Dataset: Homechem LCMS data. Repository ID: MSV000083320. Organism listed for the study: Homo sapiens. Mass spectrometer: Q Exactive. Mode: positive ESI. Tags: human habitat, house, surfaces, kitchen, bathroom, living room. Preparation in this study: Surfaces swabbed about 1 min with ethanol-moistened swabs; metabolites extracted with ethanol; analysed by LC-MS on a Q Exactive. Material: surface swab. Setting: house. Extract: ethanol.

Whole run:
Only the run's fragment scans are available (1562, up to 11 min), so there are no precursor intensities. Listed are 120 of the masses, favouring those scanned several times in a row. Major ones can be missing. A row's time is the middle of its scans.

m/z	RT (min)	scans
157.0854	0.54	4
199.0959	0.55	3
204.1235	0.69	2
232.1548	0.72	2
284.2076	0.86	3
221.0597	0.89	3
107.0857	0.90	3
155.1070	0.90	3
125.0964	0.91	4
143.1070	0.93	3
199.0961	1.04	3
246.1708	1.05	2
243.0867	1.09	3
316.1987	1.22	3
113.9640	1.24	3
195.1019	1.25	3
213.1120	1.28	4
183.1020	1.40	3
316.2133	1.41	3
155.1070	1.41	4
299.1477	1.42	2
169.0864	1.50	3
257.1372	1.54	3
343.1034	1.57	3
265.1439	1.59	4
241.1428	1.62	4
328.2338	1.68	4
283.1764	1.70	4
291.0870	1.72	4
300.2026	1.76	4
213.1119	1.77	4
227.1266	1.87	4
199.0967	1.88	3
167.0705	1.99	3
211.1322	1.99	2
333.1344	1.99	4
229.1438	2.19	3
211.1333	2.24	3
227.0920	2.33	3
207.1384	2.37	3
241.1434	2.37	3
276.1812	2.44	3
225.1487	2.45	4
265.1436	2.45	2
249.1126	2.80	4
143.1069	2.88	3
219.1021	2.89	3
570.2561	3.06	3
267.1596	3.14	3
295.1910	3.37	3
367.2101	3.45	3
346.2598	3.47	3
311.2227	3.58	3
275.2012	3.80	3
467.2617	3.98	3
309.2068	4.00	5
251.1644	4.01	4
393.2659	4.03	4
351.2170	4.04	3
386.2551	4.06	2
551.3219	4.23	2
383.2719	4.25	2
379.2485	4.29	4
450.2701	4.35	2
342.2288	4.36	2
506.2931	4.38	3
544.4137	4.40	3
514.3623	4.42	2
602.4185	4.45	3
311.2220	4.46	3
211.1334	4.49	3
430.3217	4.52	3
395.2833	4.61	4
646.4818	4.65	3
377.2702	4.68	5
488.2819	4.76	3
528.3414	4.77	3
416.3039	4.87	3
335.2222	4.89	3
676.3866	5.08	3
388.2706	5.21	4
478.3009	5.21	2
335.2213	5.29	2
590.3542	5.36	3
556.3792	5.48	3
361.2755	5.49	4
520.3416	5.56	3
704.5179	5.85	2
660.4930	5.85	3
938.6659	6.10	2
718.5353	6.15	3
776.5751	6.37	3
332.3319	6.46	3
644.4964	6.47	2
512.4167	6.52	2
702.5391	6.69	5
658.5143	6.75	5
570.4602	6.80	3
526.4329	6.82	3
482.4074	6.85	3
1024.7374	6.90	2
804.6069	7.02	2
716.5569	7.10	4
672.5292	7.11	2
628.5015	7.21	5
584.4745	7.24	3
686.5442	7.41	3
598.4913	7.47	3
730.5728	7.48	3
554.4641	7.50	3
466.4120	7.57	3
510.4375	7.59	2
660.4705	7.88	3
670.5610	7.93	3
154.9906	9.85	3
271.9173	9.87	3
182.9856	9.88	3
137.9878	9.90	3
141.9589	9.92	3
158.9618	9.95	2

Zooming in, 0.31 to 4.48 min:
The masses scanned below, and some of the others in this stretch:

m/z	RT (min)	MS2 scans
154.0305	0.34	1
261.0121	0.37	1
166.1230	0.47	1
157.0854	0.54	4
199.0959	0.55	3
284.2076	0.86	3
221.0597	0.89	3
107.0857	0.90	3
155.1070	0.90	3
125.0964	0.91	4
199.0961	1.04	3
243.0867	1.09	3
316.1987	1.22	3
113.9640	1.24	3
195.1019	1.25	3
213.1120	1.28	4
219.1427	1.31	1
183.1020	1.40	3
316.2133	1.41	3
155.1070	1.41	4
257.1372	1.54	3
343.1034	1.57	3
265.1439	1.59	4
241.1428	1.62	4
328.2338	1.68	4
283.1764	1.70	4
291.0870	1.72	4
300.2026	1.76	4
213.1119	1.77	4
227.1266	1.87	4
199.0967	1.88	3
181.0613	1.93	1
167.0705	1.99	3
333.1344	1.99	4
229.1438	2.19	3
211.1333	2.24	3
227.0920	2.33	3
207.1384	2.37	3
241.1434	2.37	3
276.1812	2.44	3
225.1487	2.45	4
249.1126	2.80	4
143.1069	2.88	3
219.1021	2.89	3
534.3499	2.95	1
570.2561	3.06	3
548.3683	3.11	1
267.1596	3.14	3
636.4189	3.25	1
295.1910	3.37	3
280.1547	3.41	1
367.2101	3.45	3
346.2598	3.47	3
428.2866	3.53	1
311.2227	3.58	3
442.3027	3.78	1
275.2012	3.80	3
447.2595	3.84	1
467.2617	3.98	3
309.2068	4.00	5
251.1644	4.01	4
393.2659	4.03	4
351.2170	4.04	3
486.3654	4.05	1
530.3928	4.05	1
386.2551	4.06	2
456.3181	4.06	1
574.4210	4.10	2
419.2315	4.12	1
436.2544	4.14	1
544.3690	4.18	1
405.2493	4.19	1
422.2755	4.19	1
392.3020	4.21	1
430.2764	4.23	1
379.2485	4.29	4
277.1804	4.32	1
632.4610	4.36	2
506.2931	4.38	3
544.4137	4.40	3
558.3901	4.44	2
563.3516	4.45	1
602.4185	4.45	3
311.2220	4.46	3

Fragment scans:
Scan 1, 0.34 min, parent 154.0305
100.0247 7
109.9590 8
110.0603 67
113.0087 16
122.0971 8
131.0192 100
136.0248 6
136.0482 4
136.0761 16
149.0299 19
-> Unassigned.

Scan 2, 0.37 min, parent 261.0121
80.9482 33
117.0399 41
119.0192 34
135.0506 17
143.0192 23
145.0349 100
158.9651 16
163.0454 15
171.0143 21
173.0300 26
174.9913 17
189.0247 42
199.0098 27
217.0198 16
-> Neutral losses: C6H12O6 to 80.9482.

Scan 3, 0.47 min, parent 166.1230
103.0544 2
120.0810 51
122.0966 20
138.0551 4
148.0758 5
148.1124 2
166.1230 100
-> Ion formula C10H16NO+; adduct and structure open.
Peak formulas, by exact mass: 103.0544 = C8H7+; 120.0810 = C8H10N+ (loss of C2H6O); 122.0966 = C8H12N+ (loss of C2H4O); 148.1124 = C10H14N+ (loss of H2O); 166.1230 = C10H16NO+ precursor

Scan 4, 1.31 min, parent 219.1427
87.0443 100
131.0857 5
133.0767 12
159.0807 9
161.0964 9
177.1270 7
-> Small ions: 87.0443 C4H7O2+.

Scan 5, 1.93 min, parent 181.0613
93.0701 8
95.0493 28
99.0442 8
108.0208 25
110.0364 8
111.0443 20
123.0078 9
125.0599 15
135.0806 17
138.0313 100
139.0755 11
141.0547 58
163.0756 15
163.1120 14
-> Best ion formula, uncertain: C8H9N2O3+.
Peak formulas, by exact mass: 93.0701 = C7H9+ (loss of CN2O3); 95.0493 = C6H7O+ (loss of C2H2N2O2); 99.0442 = C5H7O2+ (loss of C3H2N2O); 108.0208 = C6H4O2+•; 111.0443 = C6H7O2+ (loss of C2H2N2O); 125.0599 = C7H9O2+ (loss of CN2O); 138.0313 = C7H6O3+•; 141.0547 = C7H9O3+ (loss of CN2)

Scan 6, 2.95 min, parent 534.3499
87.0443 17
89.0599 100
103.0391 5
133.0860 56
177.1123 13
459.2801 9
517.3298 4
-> Likely formula C23H48O12 ([M+NH4]+, ion C23H52NO12+). Likely class: Organooxygen compounds.
Peak formulas, by exact mass: 87.0443 = C4H7O2+; 89.0599 = C4H9O2+; 103.0391 = C4H7O3+; 133.0860 = C6H13O3+; 177.1123 = C8H17O4+; 459.2801 = C20H43O11+ (loss of C3H9NO)

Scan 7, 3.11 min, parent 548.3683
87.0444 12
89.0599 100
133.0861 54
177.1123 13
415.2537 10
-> Ranked ion formulas (unconfirmed): C28H51N3NaO6+, score 0.12. Small ions: 133.0861 C6H13O3+, 89.0599 C4H9O2+, 87.0444 C4H7O2+. Often a marker: 133.0861 (polyethylene glycol unit), 89.0599 (polyethylene glycol unit); isomers are possible.

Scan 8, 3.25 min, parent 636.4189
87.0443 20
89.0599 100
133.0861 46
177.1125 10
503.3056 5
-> Likely formula C28H58O14 ([M+NH4]+, ion C28H62NO14+). Likely class: Organooxygen compounds.
Structure candidates for C28H58O14 [M+NH4]+, most likely first: CCOCCOCCOCCOCCOCCOCCOCCOCCOCCOCCOCCOCCOCCO (0.19); OCCOCCOCCOCCOCCOCCOCCCCOCCOCCOCCOCCOCCOCCO (in silico) (0.13); none of these (0.68)
Peak formulas, by exact mass: 87.0443 = C4H7O2+; 89.0599 = C4H9O2+; 133.0861 = C6H13O3+; 177.1125 = C8H17O4+; 503.3056 = C22H47O12+

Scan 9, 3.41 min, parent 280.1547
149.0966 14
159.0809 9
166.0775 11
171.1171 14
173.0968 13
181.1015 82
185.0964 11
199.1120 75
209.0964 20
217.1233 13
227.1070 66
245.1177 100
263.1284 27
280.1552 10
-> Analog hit: 4,6-Dihydroxy-5a-methyl-3-methylene-2-oxododecahydronaphtho[1,2-b]furan-9-carbaldehyde | C=C1C(=O)OC2C1C(O)CC1(C)C(O)CCC(C=O)C21 | [M+NH4]+ | delta -18.0106 | -H2O. (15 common, 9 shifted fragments) That gives C15H22NO4+. Treat the relationship as a lead only.
Peak formulas, by exact mass: 166.0775 = C13H10+•; 171.1171 = C13H15+; 173.0968 = C12H13O+; 181.1015 = C14H13+; 199.1120 = C14H15O+; 209.0964 = C15H13O+; 217.1233 = C14H17O2+ (loss of CH5NO2); 227.1070 = C15H15O2+ (loss of 2 H2O + NH3); 245.1177 = C15H17O3+ (loss of H2O + NH3); 263.1284 = C15H19O4+ (loss of NH3); 280.1552 = C15H22NO4+ precursor

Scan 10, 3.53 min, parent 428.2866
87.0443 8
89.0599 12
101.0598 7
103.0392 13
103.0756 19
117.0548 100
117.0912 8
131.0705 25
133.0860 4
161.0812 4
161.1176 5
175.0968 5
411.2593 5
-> Likely formula C19H38O9 ([M+NH4]+, ion C19H42NO9+). Likely class: Carboxylic acids and derivatives.
Peak formulas, by exact mass: 87.0443 = C4H7O2+; 89.0599 = C4H9O2+; 101.0598 = C5H9O2+; 103.0392 = C4H7O3+; 103.0756 = C5H11O2+; 117.0548 = C5H9O3+; 117.0912 = C6H13O2+; 131.0705 = C6H11O3+; 133.0860 = C6H13O3+; 161.0812 = C7H13O4+; 161.1176 = C8H17O3+; 175.0968 = C8H15O4+; 411.2593 = C19H39O9+ (loss of NH3)

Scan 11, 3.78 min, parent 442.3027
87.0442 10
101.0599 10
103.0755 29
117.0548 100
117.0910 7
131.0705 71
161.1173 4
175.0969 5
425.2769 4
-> Likely formula C20H40O9 ([M+NH4]+, ion C20H44NO9+).
Peak formulas, by exact mass: 87.0442 = C4H7O2+; 101.0599 = C5H9O2+; 103.0755 = C5H11O2+; 117.0548 = C5H9O3+; 117.0910 = C6H13O2+; 131.0705 = C6H11O3+; 161.1173 = C8H17O3+; 175.0969 = C8H15O4+

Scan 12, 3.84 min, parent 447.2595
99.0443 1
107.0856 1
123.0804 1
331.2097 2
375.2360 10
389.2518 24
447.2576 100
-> Elutes with scan 11, and together they fit one molecule, C20H40O9, as [M+NH4]+ there and [M+Na]+ here. The ion is then C20H40NaO9+.
Peak formulas, by exact mass: 99.0443 = C5H7O2+; 107.0856 = C8H11+; 123.0804 = C8H11O+; 331.2097 = C15H32NaO6+; 375.2360 = C17H36NaO7+ (loss of C3H4O2); 389.2518 = C18H38NaO7+ (loss of C2H2O2); 447.2576 = C20H40NaO9+ precursor

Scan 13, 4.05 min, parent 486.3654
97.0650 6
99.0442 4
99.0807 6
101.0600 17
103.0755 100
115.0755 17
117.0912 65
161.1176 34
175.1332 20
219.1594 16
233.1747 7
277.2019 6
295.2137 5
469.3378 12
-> Likely formula C23H48O9 ([M+NH4]+, ion C23H52NO9+).
Peak formulas, by exact mass: 97.0650 = C6H9O+; 99.0442 = C5H7O2+; 99.0807 = C6H11O+; 101.0600 = C5H9O2+; 103.0755 = C5H11O2+; 115.0755 = C6H11O2+; 117.0912 = C6H13O2+; 161.1176 = C8H17O3+; 175.1332 = C9H19O3+; 219.1594 = C11H23O4+; 233.1747 = C12H25O4+; 469.3378 = C23H49O9+ (loss of NH3)

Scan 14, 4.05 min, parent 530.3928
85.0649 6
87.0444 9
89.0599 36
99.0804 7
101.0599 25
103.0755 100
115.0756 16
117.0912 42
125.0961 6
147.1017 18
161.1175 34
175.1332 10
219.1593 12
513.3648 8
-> Likely formula C25H52O10 ([M+NH4]+, ion C25H56NO10+). Likely class: Organooxygen compounds.
Peak formulas, by exact mass: 85.0649 = C5H9O+; 87.0444 = C4H7O2+; 89.0599 = C4H9O2+; 99.0804 = C6H11O+; 101.0599 = C5H9O2+; 103.0755 = C5H11O2+; 115.0756 = C6H11O2+; 117.0912 = C6H13O2+; 125.0961 = C8H13O+; 147.1017 = C7H15O3+; 161.1175 = C8H17O3+; 175.1332 = C9H19O3+; 219.1593 = C11H23O4+; 513.3648 = C25H53O10+ (loss of NH3)

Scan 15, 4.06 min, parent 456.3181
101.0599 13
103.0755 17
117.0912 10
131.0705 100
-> Likely formula C21H42O9 ([M+NH4]+, ion C21H46NO9+). Likely class: Organooxygen compounds.
Structure candidates for C21H42O9 [M+NH4]+, most likely first: CC(O)COC(C)COC(C)COC(C)COC(C)COC(C)COC(C)C(=O)O (in silico) (0.19); CC(O)COC(C)COC(C)COC(C)COC(C)COC(C)COCCC(=O)O (0.08); none of these (0.73)
Peak formulas, by exact mass: 101.0599 = C5H9O2+; 103.0755 = C5H11O2+; 117.0912 = C6H13O2+; 131.0705 = C6H11O3+

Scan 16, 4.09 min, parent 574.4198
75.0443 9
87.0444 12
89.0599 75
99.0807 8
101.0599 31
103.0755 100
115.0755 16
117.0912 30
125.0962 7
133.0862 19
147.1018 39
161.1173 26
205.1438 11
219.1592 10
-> Likely formula C27H56O11 ([M+NH4]+, ion C27H60NO11+). Likely class: Organooxygen compounds.
Peak formulas, by exact mass: 75.0443 = C3H7O2+; 87.0444 = C4H7O2+; 89.0599 = C4H9O2+; 99.0807 = C6H11O+; 101.0599 = C5H9O2+; 103.0755 = C5H11O2+; 115.0755 = C6H11O2+; 117.0912 = C6H13O2+; 125.0962 = C8H13O+; 133.0862 = C6H13O3+; 147.1018 = C7H15O3+; 161.1173 = C8H17O3+; 205.1438 = C10H21O4+; 219.1592 = C11H23O4+

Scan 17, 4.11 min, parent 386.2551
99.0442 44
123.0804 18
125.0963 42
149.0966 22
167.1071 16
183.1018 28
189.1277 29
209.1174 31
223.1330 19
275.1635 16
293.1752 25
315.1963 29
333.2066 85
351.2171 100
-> Best ion formula, uncertain: C20H36NO6+.
Peak formulas, by exact mass: 99.0442 = C5H7O2+; 123.0804 = C8H11O+; 125.0963 = C8H13O+; 149.0966 = C10H13O+; 167.1071 = C10H15O2+; 183.1018 = C10H15O3+; 189.1277 = C13H17O+; 209.1174 = C12H17O3+; 223.1330 = C13H19O3+; 293.1752 = C17H25O4+; 315.1963 = C20H27O3+; 333.2066 = C20H29O4+ (loss of 2 H2O + NH3); 351.2171 = C20H31O5+ (loss of H2O + NH3)

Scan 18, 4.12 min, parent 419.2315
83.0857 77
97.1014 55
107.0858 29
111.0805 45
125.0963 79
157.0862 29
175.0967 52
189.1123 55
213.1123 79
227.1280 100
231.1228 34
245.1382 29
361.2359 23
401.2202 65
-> Ranked ion formulas (unconfirmed): C19H36N2O6P+, score 0.13. Neutral losses: H2O to 401.2202. Small ions: 157.0862 C8H13O3+, 125.0963 C8H13O+, 111.0805 C7H11O+, 107.0858 C8H11+, 97.1014 C7H13+, 83.0857 C6H11+.

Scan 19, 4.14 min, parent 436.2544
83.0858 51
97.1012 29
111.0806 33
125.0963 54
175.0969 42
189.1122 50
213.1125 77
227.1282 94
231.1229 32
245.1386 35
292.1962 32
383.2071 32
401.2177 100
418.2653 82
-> Best ion formula, uncertain: C20H38NO9+.
Peak formulas, by exact mass: 83.0858 = C6H11+; 97.1012 = C7H13+; 111.0806 = C7H11O+; 125.0963 = C8H13O+; 175.0969 = C8H15O4+; 189.1122 = C9H17O4+; 213.1125 = C11H17O4+; 227.1282 = C12H19O4+; 231.1229 = C11H19O5+; 245.1386 = C12H21O5+; 383.2071 = C20H31O7+ (loss of 2 H2O + NH3); 401.2177 = C20H33O8+ (loss of H2O + NH3)

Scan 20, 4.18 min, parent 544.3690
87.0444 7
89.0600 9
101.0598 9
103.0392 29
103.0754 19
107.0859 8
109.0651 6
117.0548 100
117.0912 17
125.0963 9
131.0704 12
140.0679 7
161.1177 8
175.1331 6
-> Likely formula C25H50O11 ([M+NH4]+, ion C25H54NO11+). A better scan would help confirm this.
Peak formulas, by exact mass: 87.0444 = C4H7O2+; 89.0600 = C4H9O2+; 101.0598 = C5H9O2+; 103.0392 = C4H7O3+; 103.0754 = C5H11O2+; 107.0859 = C8H11+; 109.0651 = C7H9O+; 117.0548 = C5H9O3+; 117.0912 = C6H13O2+; 125.0963 = C8H13O+; 131.0704 = C6H11O3+; 161.1177 = C8H17O3+; 175.1331 = C9H19O3+

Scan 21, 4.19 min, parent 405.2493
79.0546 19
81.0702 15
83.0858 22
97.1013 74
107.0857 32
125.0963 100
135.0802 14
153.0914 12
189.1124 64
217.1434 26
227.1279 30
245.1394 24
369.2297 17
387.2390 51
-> Best ion formula, uncertain: C20H37O8+.
Peak formulas, by exact mass: 79.0546 = C6H7+; 81.0702 = C6H9+; 83.0858 = C6H11+; 97.1013 = C7H13+; 107.0857 = C8H11+; 125.0963 = C8H13O+; 135.0802 = C9H11O+; 153.0914 = C9H13O2+; 189.1124 = C9H17O4+; 217.1434 = C11H21O4+; 227.1279 = C12H19O4+; 245.1394 = C12H21O5+; 387.2390 = C20H35O7+ (loss of H2O)

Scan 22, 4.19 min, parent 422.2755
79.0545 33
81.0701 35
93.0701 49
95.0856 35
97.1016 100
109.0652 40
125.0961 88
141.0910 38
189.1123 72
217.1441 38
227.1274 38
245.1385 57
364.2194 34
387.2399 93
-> Likely formula C20H36O8 ([M+NH4]+, ion C20H40NO8+). A better scan would help confirm this.
Peak formulas, by exact mass: 79.0545 = C6H7+; 81.0701 = C6H9+; 93.0701 = C7H9+; 95.0856 = C7H11+; 97.1016 = C7H13+; 109.0652 = C7H9O+; 125.0961 = C8H13O+; 141.0910 = C8H13O2+; 189.1123 = C9H17O4+; 217.1441 = C11H21O4+; 227.1274 = C12H19O4+; 245.1385 = C12H21O5+; 387.2399 = C20H35O7+ (loss of H2O + NH3)

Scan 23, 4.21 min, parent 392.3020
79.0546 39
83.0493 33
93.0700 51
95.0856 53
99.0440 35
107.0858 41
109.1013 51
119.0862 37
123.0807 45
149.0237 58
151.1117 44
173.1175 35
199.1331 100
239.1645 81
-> Best ion formula, uncertain: C20H42NO6+. Another ion of the same compound would help confirm this.
Peak formulas, by exact mass: 79.0546 = C6H7+; 83.0493 = C5H7O+; 93.0700 = C7H9+; 95.0856 = C7H11+; 99.0440 = C5H7O2+; 107.0858 = C8H11+; 109.1013 = C8H13+; 119.0862 = C9H11+; 123.0807 = C8H11O+; 151.1117 = C10H15O+; 173.1175 = C9H17O3+; 199.1331 = C11H19O3+

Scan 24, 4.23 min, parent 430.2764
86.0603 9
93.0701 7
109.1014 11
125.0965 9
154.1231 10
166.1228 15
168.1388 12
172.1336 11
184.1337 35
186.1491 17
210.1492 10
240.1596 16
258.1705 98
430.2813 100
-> Small ions: 172.1336 C9H18NO2+, 168.1388 C10H18NO+, 166.1228 C10H16NO+, 154.1231 C9H16NO+, 125.0965 C8H13O+, 109.1014 C8H13+, 93.0701 C7H9+, 86.0603 C4H8NO+.

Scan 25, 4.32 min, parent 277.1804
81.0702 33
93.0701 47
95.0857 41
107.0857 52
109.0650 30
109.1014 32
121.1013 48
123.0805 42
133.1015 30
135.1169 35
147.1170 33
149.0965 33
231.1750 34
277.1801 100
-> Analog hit: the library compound | C=C1CCC2C(C)(C(=O)O)CCCC2(C)C1CCC(=CCO)CO | [M+H-H2O]+ | delta -42.0470 | -C3H6. (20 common, 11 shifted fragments) That gives C17H25O3+. Treat the relationship as a lead only.
Peak formulas, by exact mass: 81.0702 = C6H9+; 93.0701 = C7H9+; 95.0857 = C7H11+; 107.0857 = C8H11+; 109.0650 = C7H9O+; 109.1014 = C8H13+; 121.1013 = C9H13+; 123.0805 = C8H11O+; 133.1015 = C10H13+; 135.1169 = C10H15+; 147.1170 = C11H15+; 149.0965 = C10H13O+; 231.1750 = C16H23O+ (loss of CH2O2); 277.1801 = C17H25O3+ precursor

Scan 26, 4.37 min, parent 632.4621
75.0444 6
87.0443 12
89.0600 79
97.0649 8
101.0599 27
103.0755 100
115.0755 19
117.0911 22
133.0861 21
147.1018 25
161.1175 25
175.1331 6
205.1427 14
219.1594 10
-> Likely formula C30H62O12 ([M+NH4]+, ion C30H66NO12+). Likely class: Organooxygen compounds.
Peak formulas, by exact mass: 75.0444 = C3H7O2+; 87.0443 = C4H7O2+; 89.0600 = C4H9O2+; 97.0649 = C6H9O+; 101.0599 = C5H9O2+; 103.0755 = C5H11O2+; 115.0755 = C6H11O2+; 117.0911 = C6H13O2+; 133.0861 = C6H13O3+; 147.1018 = C7H15O3+; 161.1175 = C8H17O3+; 175.1331 = C9H19O3+; 219.1594 = C11H23O4+

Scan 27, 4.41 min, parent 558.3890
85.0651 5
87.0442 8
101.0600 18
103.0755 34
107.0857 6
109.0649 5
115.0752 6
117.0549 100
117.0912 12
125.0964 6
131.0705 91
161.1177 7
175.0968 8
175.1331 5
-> Likely formula C26H52O11 ([M+NH4]+, ion C26H56NO11+).
Peak formulas, by exact mass: 85.0651 = C5H9O+; 87.0442 = C4H7O2+; 101.0600 = C5H9O2+; 103.0755 = C5H11O2+; 107.0857 = C8H11+; 109.0649 = C7H9O+; 115.0752 = C6H11O2+; 117.0549 = C5H9O3+; 117.0912 = C6H13O2+; 125.0964 = C8H13O+; 131.0705 = C6H11O3+; 161.1177 = C8H17O3+; 175.0968 = C8H15O4+; 175.1331 = C9H19O3+

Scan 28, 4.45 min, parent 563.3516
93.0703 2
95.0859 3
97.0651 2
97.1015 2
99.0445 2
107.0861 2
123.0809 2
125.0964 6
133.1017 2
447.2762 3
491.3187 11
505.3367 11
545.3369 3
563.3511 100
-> Small ions: 133.1017 C10H13+, 125.0964 C8H13O+, 123.0809 C8H11O+, 107.0861 C8H11+, 99.0445 C5H7O2+, 97.1015 C7H13+, 97.0651 C6H9O+, 95.0859 C7H11+, 93.0703 C7H9+.

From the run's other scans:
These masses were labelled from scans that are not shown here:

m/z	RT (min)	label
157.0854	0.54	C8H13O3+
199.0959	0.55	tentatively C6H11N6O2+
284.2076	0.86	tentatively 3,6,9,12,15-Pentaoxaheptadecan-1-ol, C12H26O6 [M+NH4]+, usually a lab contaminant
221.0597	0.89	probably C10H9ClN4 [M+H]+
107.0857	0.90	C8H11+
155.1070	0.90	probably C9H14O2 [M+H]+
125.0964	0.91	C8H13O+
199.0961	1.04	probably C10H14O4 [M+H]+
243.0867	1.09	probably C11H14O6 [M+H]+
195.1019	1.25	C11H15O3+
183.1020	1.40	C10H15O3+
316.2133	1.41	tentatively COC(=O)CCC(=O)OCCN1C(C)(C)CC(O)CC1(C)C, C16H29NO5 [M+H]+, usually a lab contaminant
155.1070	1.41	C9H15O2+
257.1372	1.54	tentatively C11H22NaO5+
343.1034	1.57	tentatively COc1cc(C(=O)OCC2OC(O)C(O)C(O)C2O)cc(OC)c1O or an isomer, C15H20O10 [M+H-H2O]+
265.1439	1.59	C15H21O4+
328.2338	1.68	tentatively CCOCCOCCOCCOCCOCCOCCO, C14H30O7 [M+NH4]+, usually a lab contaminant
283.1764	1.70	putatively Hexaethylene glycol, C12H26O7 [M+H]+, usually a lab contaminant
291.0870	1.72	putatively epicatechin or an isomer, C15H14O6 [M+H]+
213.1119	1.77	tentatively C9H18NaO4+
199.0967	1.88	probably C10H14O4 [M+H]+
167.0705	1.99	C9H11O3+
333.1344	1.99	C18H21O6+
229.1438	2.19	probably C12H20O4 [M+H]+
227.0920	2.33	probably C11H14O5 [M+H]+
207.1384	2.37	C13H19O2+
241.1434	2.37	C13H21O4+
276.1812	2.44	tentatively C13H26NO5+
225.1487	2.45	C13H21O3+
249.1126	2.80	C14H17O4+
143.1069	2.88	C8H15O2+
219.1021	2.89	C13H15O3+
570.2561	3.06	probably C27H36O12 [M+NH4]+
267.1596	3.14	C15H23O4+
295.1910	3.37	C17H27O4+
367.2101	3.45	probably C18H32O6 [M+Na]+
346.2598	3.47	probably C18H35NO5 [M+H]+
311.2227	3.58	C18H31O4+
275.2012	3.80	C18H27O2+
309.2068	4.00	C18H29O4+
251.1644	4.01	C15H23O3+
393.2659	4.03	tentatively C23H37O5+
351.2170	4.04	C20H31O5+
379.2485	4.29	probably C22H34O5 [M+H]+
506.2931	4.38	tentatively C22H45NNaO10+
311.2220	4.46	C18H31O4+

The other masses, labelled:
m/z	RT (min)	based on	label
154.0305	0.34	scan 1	no label
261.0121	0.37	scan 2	no label
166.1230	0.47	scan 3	C10H16NO+
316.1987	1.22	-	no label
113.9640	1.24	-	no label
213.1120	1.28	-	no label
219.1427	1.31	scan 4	no label
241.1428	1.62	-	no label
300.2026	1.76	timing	probably [M+NH4]+ of the molecule that gives 283.1764 (putatively Hexaethylene glycol), usually a lab contaminant
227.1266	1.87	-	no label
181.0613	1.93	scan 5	tentatively C8H9N2O3+
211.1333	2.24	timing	probably [M+H-H2O]+ of the molecule that gives 229.1438 (C12H20O4)
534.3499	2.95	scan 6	probably C23H48O12 [M+NH4]+, in a PEG-type series, so probably a contaminant
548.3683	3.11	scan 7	no label
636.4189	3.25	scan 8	probably C28H58O14 [M+NH4]+
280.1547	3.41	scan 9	C15H22NO4+
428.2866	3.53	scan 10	probably C19H38O9 [M+NH4]+
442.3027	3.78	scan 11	probably C20H40O9 [M+NH4]+
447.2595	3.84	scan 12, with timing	probably [M+Na]+ of the molecule that gives 442.3027 (C20H40O9)
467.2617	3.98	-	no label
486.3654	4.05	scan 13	probably C23H48O9 [M+NH4]+
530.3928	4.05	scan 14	probably C25H52O10 [M+NH4]+
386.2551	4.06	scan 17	tentatively C20H36NO6+
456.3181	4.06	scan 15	probably C21H42O9 [M+NH4]+
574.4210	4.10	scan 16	probably C27H56O11 [M+NH4]+
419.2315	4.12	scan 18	no label
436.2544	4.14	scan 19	tentatively C20H38NO9+
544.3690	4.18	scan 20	probably C25H50O11 [M+NH4]+
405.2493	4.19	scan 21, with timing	probably [M+H]+ of the molecule that gives 422.2755 (C20H36O8)
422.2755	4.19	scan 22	probably C20H36O8 [M+NH4]+
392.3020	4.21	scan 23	tentatively C20H42NO6+
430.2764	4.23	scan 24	no label
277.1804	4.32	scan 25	C17H25O3+
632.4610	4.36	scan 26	probably C30H62O12 [M+NH4]+
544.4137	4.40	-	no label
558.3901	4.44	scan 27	probably C26H52O11 [M+NH4]+
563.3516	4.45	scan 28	no label
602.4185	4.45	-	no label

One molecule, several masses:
- At 1.70 min, 2 masses probably come from one molecule, putatively Hexaethylene glycol (C12H26O7), usually a lab contaminant: 283.1764 [M+H]+ and 300.2026 [M+NH4]+.
- At 2.19 min, 2 masses probably come from one molecule, C12H20O4: 229.1438 [M+H]+ and 211.1333 [M+H-H2O]+.
- At 3.78 min, 2 masses probably come from one molecule, C20H40O9: 442.3027 [M+NH4]+ and 447.2595 [M+Na]+.
- At 4.19 min, 2 masses probably come from one molecule, C20H36O8: 422.2755 [M+NH4]+ and 405.2493 [M+H]+.